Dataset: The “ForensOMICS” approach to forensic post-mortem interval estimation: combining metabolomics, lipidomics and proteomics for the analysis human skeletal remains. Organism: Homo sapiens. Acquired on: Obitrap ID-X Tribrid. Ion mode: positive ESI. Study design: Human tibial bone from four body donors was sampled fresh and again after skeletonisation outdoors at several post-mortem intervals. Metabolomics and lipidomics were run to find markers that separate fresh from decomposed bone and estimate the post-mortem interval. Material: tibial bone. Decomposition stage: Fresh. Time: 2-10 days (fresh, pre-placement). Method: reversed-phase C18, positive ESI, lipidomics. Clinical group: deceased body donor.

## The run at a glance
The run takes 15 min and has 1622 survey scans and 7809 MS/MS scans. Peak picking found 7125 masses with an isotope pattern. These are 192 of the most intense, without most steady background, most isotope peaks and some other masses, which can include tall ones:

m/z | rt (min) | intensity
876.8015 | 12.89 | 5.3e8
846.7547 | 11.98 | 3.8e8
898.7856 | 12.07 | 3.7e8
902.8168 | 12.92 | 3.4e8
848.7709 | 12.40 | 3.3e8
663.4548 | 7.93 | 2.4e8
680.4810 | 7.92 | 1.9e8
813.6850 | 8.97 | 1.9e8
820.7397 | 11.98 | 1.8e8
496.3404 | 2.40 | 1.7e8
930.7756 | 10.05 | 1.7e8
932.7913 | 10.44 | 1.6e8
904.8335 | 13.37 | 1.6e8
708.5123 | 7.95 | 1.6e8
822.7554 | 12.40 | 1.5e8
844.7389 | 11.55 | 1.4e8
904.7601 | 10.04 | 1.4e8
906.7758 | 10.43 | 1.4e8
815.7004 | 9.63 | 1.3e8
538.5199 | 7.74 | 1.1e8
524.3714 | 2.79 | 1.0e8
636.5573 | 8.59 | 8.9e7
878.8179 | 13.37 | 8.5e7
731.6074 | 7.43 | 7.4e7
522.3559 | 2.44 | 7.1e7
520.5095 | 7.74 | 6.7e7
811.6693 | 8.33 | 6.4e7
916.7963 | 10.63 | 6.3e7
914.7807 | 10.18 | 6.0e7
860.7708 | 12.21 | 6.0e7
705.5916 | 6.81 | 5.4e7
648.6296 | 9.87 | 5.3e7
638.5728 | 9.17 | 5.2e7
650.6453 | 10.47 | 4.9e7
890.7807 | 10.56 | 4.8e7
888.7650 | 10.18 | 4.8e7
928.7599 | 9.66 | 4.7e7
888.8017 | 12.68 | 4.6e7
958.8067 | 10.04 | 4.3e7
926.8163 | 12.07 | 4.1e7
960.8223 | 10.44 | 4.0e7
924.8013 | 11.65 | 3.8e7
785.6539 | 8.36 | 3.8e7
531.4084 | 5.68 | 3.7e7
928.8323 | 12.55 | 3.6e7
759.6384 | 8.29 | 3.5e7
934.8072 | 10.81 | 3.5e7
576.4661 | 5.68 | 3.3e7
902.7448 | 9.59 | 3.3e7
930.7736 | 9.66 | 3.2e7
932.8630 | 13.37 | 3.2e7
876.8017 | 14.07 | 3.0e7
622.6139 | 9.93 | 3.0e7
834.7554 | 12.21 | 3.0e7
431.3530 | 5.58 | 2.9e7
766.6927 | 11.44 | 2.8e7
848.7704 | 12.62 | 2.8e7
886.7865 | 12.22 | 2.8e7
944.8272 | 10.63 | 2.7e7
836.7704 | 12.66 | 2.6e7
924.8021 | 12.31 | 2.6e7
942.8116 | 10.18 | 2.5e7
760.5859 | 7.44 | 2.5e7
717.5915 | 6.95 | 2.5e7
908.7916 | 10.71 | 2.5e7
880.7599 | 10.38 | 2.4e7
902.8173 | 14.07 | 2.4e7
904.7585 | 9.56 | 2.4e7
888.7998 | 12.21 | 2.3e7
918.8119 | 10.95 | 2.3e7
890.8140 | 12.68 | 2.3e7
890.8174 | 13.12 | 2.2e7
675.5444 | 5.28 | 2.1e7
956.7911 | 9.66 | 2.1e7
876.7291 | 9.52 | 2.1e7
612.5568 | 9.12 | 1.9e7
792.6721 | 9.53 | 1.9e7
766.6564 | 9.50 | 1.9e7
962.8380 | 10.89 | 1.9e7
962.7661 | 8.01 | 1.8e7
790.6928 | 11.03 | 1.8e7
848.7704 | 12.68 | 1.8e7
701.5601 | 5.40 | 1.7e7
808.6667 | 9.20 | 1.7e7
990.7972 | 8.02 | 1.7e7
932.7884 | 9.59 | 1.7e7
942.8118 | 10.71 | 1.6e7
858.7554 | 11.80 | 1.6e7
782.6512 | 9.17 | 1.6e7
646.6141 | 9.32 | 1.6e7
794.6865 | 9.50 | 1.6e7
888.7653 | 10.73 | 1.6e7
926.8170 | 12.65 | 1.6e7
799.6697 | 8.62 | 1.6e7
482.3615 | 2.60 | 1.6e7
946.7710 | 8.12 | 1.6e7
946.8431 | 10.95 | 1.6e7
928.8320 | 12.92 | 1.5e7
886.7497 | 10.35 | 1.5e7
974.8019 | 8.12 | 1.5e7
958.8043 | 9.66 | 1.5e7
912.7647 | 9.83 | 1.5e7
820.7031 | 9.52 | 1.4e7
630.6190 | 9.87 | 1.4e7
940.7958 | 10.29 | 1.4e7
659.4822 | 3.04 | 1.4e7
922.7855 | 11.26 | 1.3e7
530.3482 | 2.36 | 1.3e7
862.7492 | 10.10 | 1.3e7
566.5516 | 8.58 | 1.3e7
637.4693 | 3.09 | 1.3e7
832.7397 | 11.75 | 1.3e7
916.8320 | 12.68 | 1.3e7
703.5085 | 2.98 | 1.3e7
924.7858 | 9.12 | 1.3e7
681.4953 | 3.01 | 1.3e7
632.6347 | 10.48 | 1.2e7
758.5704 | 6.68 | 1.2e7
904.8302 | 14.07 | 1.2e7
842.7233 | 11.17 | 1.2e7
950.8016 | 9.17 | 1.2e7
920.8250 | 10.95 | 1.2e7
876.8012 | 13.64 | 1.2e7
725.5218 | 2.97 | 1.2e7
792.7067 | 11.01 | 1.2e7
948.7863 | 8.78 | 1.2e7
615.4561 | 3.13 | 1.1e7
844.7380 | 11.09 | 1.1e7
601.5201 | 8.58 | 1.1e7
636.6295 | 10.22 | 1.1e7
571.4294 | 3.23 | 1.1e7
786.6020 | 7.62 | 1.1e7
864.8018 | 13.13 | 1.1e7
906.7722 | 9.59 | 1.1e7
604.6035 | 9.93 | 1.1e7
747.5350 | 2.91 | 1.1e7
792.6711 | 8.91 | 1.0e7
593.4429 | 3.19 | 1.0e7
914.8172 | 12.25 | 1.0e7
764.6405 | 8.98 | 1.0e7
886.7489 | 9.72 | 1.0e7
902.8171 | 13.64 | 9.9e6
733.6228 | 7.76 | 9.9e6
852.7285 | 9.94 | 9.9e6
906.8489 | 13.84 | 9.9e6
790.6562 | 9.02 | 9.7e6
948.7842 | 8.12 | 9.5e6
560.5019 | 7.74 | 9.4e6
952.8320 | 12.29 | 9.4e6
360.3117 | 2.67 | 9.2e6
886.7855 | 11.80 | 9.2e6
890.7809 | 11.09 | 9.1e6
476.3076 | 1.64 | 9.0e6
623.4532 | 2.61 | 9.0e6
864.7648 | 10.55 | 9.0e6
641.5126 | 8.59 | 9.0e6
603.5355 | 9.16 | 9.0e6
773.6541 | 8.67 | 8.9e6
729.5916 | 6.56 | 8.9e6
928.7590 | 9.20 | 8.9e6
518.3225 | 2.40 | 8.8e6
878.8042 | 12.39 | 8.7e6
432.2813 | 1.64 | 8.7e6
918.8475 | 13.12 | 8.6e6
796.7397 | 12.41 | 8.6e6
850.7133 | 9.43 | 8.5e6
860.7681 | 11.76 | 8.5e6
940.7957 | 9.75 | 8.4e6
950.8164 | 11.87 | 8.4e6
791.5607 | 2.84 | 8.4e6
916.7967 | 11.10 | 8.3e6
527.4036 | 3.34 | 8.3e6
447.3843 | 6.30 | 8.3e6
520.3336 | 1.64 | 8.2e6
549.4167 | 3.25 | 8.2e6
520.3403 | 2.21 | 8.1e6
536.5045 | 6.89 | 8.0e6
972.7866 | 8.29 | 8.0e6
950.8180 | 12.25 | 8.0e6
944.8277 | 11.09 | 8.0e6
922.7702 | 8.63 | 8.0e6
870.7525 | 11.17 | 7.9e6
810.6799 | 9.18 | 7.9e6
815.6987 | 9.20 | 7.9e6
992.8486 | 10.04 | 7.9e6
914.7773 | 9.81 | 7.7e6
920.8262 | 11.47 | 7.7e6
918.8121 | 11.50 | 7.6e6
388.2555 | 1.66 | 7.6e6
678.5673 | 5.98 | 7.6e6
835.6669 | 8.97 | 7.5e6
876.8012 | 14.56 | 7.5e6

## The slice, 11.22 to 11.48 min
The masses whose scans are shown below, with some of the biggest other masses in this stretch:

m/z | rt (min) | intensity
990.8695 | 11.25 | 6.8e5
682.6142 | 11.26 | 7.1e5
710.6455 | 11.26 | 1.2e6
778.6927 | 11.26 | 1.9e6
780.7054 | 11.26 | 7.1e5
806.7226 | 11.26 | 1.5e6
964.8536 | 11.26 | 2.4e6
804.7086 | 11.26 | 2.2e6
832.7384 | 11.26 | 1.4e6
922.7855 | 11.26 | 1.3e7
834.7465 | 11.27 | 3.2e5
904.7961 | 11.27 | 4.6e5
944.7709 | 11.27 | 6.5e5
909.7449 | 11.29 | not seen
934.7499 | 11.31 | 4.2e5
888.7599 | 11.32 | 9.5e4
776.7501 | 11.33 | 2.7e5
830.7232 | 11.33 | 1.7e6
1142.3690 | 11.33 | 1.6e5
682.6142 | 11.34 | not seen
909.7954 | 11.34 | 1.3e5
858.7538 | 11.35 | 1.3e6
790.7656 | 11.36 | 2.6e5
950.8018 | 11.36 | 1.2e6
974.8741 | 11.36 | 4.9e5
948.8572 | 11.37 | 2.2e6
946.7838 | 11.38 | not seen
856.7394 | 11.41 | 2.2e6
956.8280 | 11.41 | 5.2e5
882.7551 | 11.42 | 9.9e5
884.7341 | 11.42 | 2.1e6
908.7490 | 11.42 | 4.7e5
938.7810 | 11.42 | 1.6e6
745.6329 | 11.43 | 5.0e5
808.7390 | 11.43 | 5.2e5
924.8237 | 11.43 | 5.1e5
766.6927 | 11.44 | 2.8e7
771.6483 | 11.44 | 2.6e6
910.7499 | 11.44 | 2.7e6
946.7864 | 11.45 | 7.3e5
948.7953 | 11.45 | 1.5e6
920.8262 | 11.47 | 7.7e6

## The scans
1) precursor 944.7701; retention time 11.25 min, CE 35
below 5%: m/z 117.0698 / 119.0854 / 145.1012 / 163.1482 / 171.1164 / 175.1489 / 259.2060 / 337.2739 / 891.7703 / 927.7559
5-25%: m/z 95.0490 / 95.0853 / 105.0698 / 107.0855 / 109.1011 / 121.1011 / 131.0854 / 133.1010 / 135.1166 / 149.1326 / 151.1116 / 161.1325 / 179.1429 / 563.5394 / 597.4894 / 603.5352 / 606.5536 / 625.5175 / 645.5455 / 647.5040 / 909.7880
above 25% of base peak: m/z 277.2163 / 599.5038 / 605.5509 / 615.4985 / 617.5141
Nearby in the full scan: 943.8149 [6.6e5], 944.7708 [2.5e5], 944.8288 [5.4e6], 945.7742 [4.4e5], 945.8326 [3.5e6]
Small ions: 161.1325 C12H17+, 151.1116 C10H15O+, 149.1326 C11H17+, 135.1166 C10H15+, 133.1010 C10H13+, 131.0854 C10H11+, 121.1011 C9H13+, 109.1011 C8H13+, 107.0855 C8H11+, 105.0698 C8H9+, 95.0853 C7H11+, 95.0490 C6H7O+. No confident formula. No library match. The spectrum may be mixed.

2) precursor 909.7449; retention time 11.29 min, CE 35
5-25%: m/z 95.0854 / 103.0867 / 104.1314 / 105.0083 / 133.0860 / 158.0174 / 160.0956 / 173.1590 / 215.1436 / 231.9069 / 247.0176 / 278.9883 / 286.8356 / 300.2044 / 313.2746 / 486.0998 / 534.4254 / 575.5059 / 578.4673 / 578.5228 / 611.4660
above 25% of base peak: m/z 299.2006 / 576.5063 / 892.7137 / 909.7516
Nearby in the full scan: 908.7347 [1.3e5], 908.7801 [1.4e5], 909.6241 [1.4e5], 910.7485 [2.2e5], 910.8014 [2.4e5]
Small ions: 133.0860 C6H13O3+, 103.0867 C4H11N2O+, 95.0854 C7H11+. No confident formula. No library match.

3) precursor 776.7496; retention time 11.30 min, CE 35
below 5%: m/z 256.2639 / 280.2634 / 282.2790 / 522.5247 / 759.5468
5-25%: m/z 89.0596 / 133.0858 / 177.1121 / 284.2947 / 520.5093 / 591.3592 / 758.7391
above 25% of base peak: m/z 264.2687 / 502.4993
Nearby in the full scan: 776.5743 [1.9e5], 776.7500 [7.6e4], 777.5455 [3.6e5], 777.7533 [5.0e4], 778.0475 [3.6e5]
[M+H]+ of C50H97NO4; a weak lead is CCCCCCCCCCCCCC=CC(O)C(COC(=O)CCCCCCCCCCCCCCC)NC(=O)CCCCCCCCCCCCCCC or something close to it. Likely class: Fatty Acyls. The spectrum may be mixed.
Fragment ions: 256.2639 C16H34NO+; 264.2687 C18H34N+; 284.2947 C18H38NO+; 502.4993 C34H64NO+; 520.5093 C34H66NO2+; 522.5247 C34H68NO2+; 758.7391 C50H96NO3+

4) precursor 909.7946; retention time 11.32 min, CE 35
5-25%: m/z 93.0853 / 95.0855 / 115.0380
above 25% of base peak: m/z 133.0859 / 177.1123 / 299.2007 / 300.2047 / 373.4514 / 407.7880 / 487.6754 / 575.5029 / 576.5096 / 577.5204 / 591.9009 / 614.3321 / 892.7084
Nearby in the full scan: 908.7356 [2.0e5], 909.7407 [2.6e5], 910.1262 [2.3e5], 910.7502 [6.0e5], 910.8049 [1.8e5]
Best ion formula, uncertain: C59H105O6+.
Fragment ions: 95.0855 C7H11+; 115.0380 C5H7O3+; 299.2007 C20H27O2+; 575.5029 C37H67O4+; 576.5096 C37H68O4+•; 577.5204 C37H69O4+

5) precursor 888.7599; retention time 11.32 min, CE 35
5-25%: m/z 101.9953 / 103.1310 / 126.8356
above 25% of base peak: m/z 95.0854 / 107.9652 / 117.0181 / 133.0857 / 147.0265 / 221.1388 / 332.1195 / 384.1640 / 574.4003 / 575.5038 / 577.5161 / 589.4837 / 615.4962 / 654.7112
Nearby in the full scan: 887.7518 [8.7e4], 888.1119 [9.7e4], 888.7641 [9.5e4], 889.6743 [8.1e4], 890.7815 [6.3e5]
Best ion formula, uncertain: C53H103NNaO7+. This ion alone may not settle the call. The spectrum may be mixed.
Fragment ions: 95.0854 C7H11+; 117.0181 C4H5O4+; 147.0265 C3H8NaO5+; 575.5038 C37H67O4+; 577.5161 C35H70NaO4+; 615.4962 C37H68NaO5+

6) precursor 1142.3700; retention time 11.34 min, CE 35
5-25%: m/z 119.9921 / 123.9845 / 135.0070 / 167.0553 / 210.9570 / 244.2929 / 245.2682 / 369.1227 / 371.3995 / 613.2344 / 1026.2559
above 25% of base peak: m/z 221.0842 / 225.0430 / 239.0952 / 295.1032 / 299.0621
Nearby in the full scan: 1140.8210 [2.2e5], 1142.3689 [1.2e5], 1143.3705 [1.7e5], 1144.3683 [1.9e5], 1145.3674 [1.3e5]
Likely siloxane background ion.

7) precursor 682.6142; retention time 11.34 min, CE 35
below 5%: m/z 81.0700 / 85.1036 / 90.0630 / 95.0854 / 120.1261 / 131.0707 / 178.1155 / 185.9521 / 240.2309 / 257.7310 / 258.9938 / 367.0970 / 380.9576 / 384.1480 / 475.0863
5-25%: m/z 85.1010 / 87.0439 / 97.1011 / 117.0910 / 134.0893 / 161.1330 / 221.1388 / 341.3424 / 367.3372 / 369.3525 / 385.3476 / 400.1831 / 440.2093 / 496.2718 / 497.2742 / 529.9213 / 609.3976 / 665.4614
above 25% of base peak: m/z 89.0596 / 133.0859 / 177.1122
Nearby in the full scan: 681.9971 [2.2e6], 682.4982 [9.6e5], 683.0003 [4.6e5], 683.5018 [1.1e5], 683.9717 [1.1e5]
Probably CE 18:2;O, C45H76O3, as [M+NH4]+.
Fragment ions: 81.0700 C6H9+; 85.1010 C6H13+; 87.0439 C4H7O2+; 95.0854 C7H11+; 97.1011 C7H13+; 117.0910 C6H13O2+; 131.0707 C6H11O3+; 161.1330 C12H17+; 341.3424 C22H45O2+; 369.3525 C27H45+; 385.3476 C27H45O+

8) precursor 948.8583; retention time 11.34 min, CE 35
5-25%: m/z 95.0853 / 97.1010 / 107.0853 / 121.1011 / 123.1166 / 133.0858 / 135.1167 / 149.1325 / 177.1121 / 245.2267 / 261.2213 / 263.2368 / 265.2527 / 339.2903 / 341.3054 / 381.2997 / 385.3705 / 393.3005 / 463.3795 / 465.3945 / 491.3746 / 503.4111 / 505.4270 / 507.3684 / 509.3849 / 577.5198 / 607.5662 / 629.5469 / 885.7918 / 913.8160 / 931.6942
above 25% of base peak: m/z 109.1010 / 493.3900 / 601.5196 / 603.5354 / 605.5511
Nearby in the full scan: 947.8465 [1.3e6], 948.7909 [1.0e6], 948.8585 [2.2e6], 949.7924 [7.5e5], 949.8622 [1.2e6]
Best ion formula, uncertain: C59H114NO7+.
Fragment ions: 95.0853 C7H11+; 97.1010 C7H13+; 107.0853 C8H11+; 109.1010 C8H13+; 121.1011 C9H13+; 123.1166 C9H15+; 135.1167 C10H15+; 149.1325 C11H17+; 245.2267 C18H29+; 261.2213 C18H29O+; 263.2368 C18H31O+; 265.2527 C18H33O+; 339.2903 C21H39O3+; 341.3054 C21H41O3+; 381.2997 C23H41O4+; 393.3005 C24H41O4+; 463.3795 C29H51O4+; 465.3945 C29H53O4+; 493.3900 C30H53O5+; 507.3684 C30H51O6+; 509.3849 C30H53O6+; 577.5198 C37H69O4+; 603.5354 C39H71O4+; 605.5511 C39H73O4+; 607.5662 C39H75O4+; 885.7918 C57H105O6+

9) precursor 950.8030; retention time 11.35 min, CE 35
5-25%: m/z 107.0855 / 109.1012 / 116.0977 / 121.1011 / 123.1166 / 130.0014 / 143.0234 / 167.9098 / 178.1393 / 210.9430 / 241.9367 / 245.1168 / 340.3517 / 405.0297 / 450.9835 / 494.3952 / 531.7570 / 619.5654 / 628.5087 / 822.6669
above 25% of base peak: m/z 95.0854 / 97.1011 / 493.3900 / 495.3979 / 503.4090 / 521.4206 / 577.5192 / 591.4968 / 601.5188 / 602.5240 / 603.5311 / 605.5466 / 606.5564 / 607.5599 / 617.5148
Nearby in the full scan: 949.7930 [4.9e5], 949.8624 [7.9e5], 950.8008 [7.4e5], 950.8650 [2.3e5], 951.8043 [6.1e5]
Best ion formula, uncertain: C57H108NO9+. This scan alone may not settle the call.
Fragment ions: 95.0854 C7H11+; 97.1011 C7H13+; 107.0855 C8H11+; 109.1012 C8H13+; 121.1011 C9H13+; 123.1166 C9H15+; 245.1168 C15H17O3+; 493.3900 C30H53O5+; 494.3952 C30H54O5+•; 495.3979 C37H51+; 503.4090 C32H55O4+; 577.5192 C37H69O4+; 591.4968 C37H67O5+; 601.5188 C39H69O4+; 602.5240 C39H70O4+•; 617.5148 C39H69O5+; 619.5654 C40H75O4+

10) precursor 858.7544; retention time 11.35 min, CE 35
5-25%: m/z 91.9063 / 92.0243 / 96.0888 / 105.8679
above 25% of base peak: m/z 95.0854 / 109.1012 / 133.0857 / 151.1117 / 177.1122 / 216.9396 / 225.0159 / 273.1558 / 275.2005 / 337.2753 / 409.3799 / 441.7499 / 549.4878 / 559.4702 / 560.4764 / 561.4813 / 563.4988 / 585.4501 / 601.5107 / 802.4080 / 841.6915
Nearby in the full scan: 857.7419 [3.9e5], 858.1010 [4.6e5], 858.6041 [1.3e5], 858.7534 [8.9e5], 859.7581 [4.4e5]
Best ion formula, uncertain: C54H100NO6+.

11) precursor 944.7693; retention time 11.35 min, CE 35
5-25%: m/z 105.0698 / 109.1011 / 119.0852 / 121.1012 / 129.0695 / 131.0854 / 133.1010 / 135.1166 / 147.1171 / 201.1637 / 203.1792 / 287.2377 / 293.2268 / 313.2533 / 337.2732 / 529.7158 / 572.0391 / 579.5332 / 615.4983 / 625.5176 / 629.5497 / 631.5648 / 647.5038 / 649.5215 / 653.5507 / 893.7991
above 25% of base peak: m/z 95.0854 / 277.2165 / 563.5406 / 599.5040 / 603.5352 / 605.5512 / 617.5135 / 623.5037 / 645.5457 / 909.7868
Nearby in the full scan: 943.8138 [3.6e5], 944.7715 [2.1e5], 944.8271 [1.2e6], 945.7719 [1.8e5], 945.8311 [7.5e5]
Best ion formula, uncertain: C61H102NO6+. The spectrum may be mixed.
Fragment ions: 95.0854 C7H11+; 105.0698 C8H9+; 109.1011 C8H13+; 119.0852 C9H11+; 121.1012 C9H13+; 129.0695 C10H9+; 131.0854 C10H11+; 133.1010 C10H13+; 135.1166 C10H15+; 147.1171 C11H15+; 201.1637 C15H21+; 203.1792 C15H23+; 277.2165 C18H29O2+; 287.2377 C20H31O+; 293.2268 C22H29+; 313.2533 C22H33O+; 337.2732 C21H37O3+; 563.5406 C37H71O3+; 579.5332 C37H71O4+; 599.5040 C39H67O4+; 603.5352 C39H71O4+; 605.5512 C39H73O4+; 615.4983 C39H67O5+; 617.5135 C39H69O5+; 623.5037 C41H67O4+; 625.5176 C41H69O4+; 629.5497 C41H73O4+; 631.5648 C41H75O4+; 645.5457 C41H73O5+; 647.5038 C43H67O4+; 653.5507 C43H73O4+

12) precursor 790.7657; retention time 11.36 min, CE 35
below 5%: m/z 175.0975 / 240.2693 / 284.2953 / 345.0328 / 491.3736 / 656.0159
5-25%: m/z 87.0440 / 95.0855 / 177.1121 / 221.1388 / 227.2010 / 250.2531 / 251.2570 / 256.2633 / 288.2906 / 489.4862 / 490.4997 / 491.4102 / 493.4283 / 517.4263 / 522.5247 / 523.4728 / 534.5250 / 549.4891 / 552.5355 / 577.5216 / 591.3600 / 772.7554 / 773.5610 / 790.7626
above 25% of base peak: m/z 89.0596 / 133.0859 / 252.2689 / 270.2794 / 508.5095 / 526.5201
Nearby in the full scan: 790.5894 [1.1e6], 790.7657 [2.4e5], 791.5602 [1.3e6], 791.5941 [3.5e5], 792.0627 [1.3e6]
Small ions: 133.0859 C6H13O3+, 95.0855 C7H11+, 89.0596 C4H9O2+, 87.0440 C4H7O2+. No confident formula. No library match. The spectrum may be mixed.

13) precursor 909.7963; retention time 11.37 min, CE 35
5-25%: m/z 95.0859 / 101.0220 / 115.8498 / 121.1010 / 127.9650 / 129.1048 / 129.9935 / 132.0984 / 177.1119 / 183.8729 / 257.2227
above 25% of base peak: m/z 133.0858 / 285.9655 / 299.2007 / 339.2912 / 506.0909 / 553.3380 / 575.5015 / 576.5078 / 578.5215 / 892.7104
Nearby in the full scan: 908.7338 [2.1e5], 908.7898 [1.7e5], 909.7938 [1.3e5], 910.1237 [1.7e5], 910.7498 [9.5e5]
Small ions: 133.0858 C6H13O3+, 121.1010 C9H13+, 95.0859 C7H11+. No confident formula. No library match. The spectrum may be mixed.

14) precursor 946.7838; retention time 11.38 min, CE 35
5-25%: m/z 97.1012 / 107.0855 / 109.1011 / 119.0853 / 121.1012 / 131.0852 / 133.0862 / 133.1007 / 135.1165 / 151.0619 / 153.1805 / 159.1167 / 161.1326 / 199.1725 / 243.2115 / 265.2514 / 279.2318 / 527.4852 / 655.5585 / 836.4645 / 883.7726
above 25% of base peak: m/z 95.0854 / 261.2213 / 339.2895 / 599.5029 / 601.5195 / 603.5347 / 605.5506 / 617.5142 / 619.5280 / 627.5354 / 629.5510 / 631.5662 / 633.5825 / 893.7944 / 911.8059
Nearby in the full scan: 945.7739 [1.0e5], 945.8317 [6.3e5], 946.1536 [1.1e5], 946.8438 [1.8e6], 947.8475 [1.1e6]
Best ion formula, uncertain: C61H104NO6+.
Fragment ions: 95.0854 C7H11+; 97.1012 C7H13+; 107.0855 C8H11+; 109.1011 C8H13+; 119.0853 C9H11+; 121.1012 C9H13+; 131.0852 C10H11+; 133.1007 C10H13+; 135.1165 C10H15+; 159.1167 C12H15+; 161.1326 C12H17+; 243.2115 C18H27+; 261.2213 C18H29O+; 265.2514 C18H33O+; 279.2318 C18H31O2+; 339.2895 C21H39O3+; 599.5029 C39H67O4+; 601.5195 C39H69O4+; 603.5347 C39H71O4+; 605.5506 C39H73O4+; 617.5142 C39H69O5+; 619.5280 C39H71O5+; 627.5354 C41H71O4+; 629.5510 C41H73O4+; 631.5662 C41H75O4+; 633.5825 C41H77O4+

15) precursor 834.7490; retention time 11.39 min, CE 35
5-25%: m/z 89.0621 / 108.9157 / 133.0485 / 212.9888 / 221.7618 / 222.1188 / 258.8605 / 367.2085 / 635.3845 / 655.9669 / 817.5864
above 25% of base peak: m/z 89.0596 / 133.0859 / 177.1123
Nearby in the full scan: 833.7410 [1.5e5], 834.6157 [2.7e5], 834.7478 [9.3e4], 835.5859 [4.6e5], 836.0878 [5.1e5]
Best ion formula, uncertain: C52H98NO6+. The spectrum may be mixed.

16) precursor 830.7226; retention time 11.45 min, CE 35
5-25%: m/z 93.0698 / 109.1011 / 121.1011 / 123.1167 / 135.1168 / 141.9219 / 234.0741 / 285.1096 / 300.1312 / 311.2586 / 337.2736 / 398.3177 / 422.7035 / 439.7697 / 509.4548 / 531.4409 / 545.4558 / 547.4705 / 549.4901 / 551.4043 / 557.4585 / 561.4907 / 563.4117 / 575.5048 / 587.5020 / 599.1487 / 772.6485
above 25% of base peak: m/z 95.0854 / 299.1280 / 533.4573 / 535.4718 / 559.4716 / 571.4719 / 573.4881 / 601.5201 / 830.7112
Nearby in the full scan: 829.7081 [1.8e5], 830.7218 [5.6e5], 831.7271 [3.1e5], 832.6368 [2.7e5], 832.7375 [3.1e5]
triacylglycerol; TG 49:4; C52H92O6; [M+NH4]+.
Fragment ions: 93.0698 C7H9+; 95.0854 C7H11+; 109.1011 C8H13+; 121.1011 C9H13+; 123.1167 C9H15+; 135.1168 C10H15+; 299.1280 C18H19O4+; 311.2586 C19H35O3+; 337.2736 C21H37O3+; 398.3177 C27H42O2+•; 509.4548 C32H61O4+; 531.4409 C34H59O4+; 533.4573 C34H61O4+; 535.4718 C34H63O4+; 545.4558 C35H61O4+; 547.4705 C35H63O4+; 559.4716 C36H63O4+; 571.4719 C37H63O4+; 573.4881 C37H65O4+; 575.5048 C37H67O4+; 587.5020 C38H67O4+; 601.5201 C39H69O4+

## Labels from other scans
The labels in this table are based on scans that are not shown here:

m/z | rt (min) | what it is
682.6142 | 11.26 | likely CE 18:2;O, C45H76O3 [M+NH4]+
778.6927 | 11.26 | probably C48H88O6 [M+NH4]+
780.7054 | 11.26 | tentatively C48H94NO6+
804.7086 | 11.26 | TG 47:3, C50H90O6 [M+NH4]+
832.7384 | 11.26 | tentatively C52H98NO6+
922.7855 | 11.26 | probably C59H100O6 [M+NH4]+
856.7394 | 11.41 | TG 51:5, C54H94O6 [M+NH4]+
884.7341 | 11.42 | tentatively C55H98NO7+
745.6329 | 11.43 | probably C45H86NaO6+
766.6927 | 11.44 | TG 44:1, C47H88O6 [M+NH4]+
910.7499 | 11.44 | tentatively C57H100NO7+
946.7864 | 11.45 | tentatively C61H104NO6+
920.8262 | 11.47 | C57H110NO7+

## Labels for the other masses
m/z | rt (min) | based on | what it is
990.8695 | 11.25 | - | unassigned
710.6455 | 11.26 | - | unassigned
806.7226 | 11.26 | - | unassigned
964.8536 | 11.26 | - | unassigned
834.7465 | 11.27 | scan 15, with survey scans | probably an isotope peak of 832.7384
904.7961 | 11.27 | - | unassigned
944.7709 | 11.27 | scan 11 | tentatively C61H102NO6+ (the spectrum may be mixed)
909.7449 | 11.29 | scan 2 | unassigned
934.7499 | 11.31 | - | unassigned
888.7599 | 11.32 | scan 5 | tentatively C53H103NNaO7+ (the spectrum may be mixed)
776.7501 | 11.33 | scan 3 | tentatively CCCCCCCCCCCCCC=CC(O)C(COC(=O)CCCCCCCCCCCCCCC)NC(=O)CCCCCCCCCCCCCCC or an isomer, C50H97NO4 [M+H]+ (the spectrum may be mixed)
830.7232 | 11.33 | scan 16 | TG 49:4, C52H92O6 [M+NH4]+
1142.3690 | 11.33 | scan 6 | probably a siloxane background ion
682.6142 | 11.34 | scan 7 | likely CE 18:2;O, C45H76O3 [M+NH4]+ (not in the survey scan, so doubtful)
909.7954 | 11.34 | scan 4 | tentatively C59H105O6+
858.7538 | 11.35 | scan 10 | tentatively C54H100NO6+
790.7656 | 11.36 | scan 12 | unassigned
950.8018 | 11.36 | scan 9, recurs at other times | tentatively C57H108NO9+ (perhaps background, or a peak's tail)
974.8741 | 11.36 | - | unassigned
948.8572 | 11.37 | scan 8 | tentatively C59H114NO7+
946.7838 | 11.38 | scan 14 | tentatively C61H104NO6+ (not in the survey scan, so doubtful)
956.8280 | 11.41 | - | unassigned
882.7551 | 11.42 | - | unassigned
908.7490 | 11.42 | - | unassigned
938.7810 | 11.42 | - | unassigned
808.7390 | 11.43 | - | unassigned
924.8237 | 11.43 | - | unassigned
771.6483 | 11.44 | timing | probably [M+Na]+ of the molecule that gives 766.6927 (TG 44:1)
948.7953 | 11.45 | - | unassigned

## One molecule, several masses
- At 11.44 min, 2 masses probably come from one molecule, TG 44:1 (C47H88O6): 766.6927 [M+NH4]+ and 771.6483 [M+Na]+.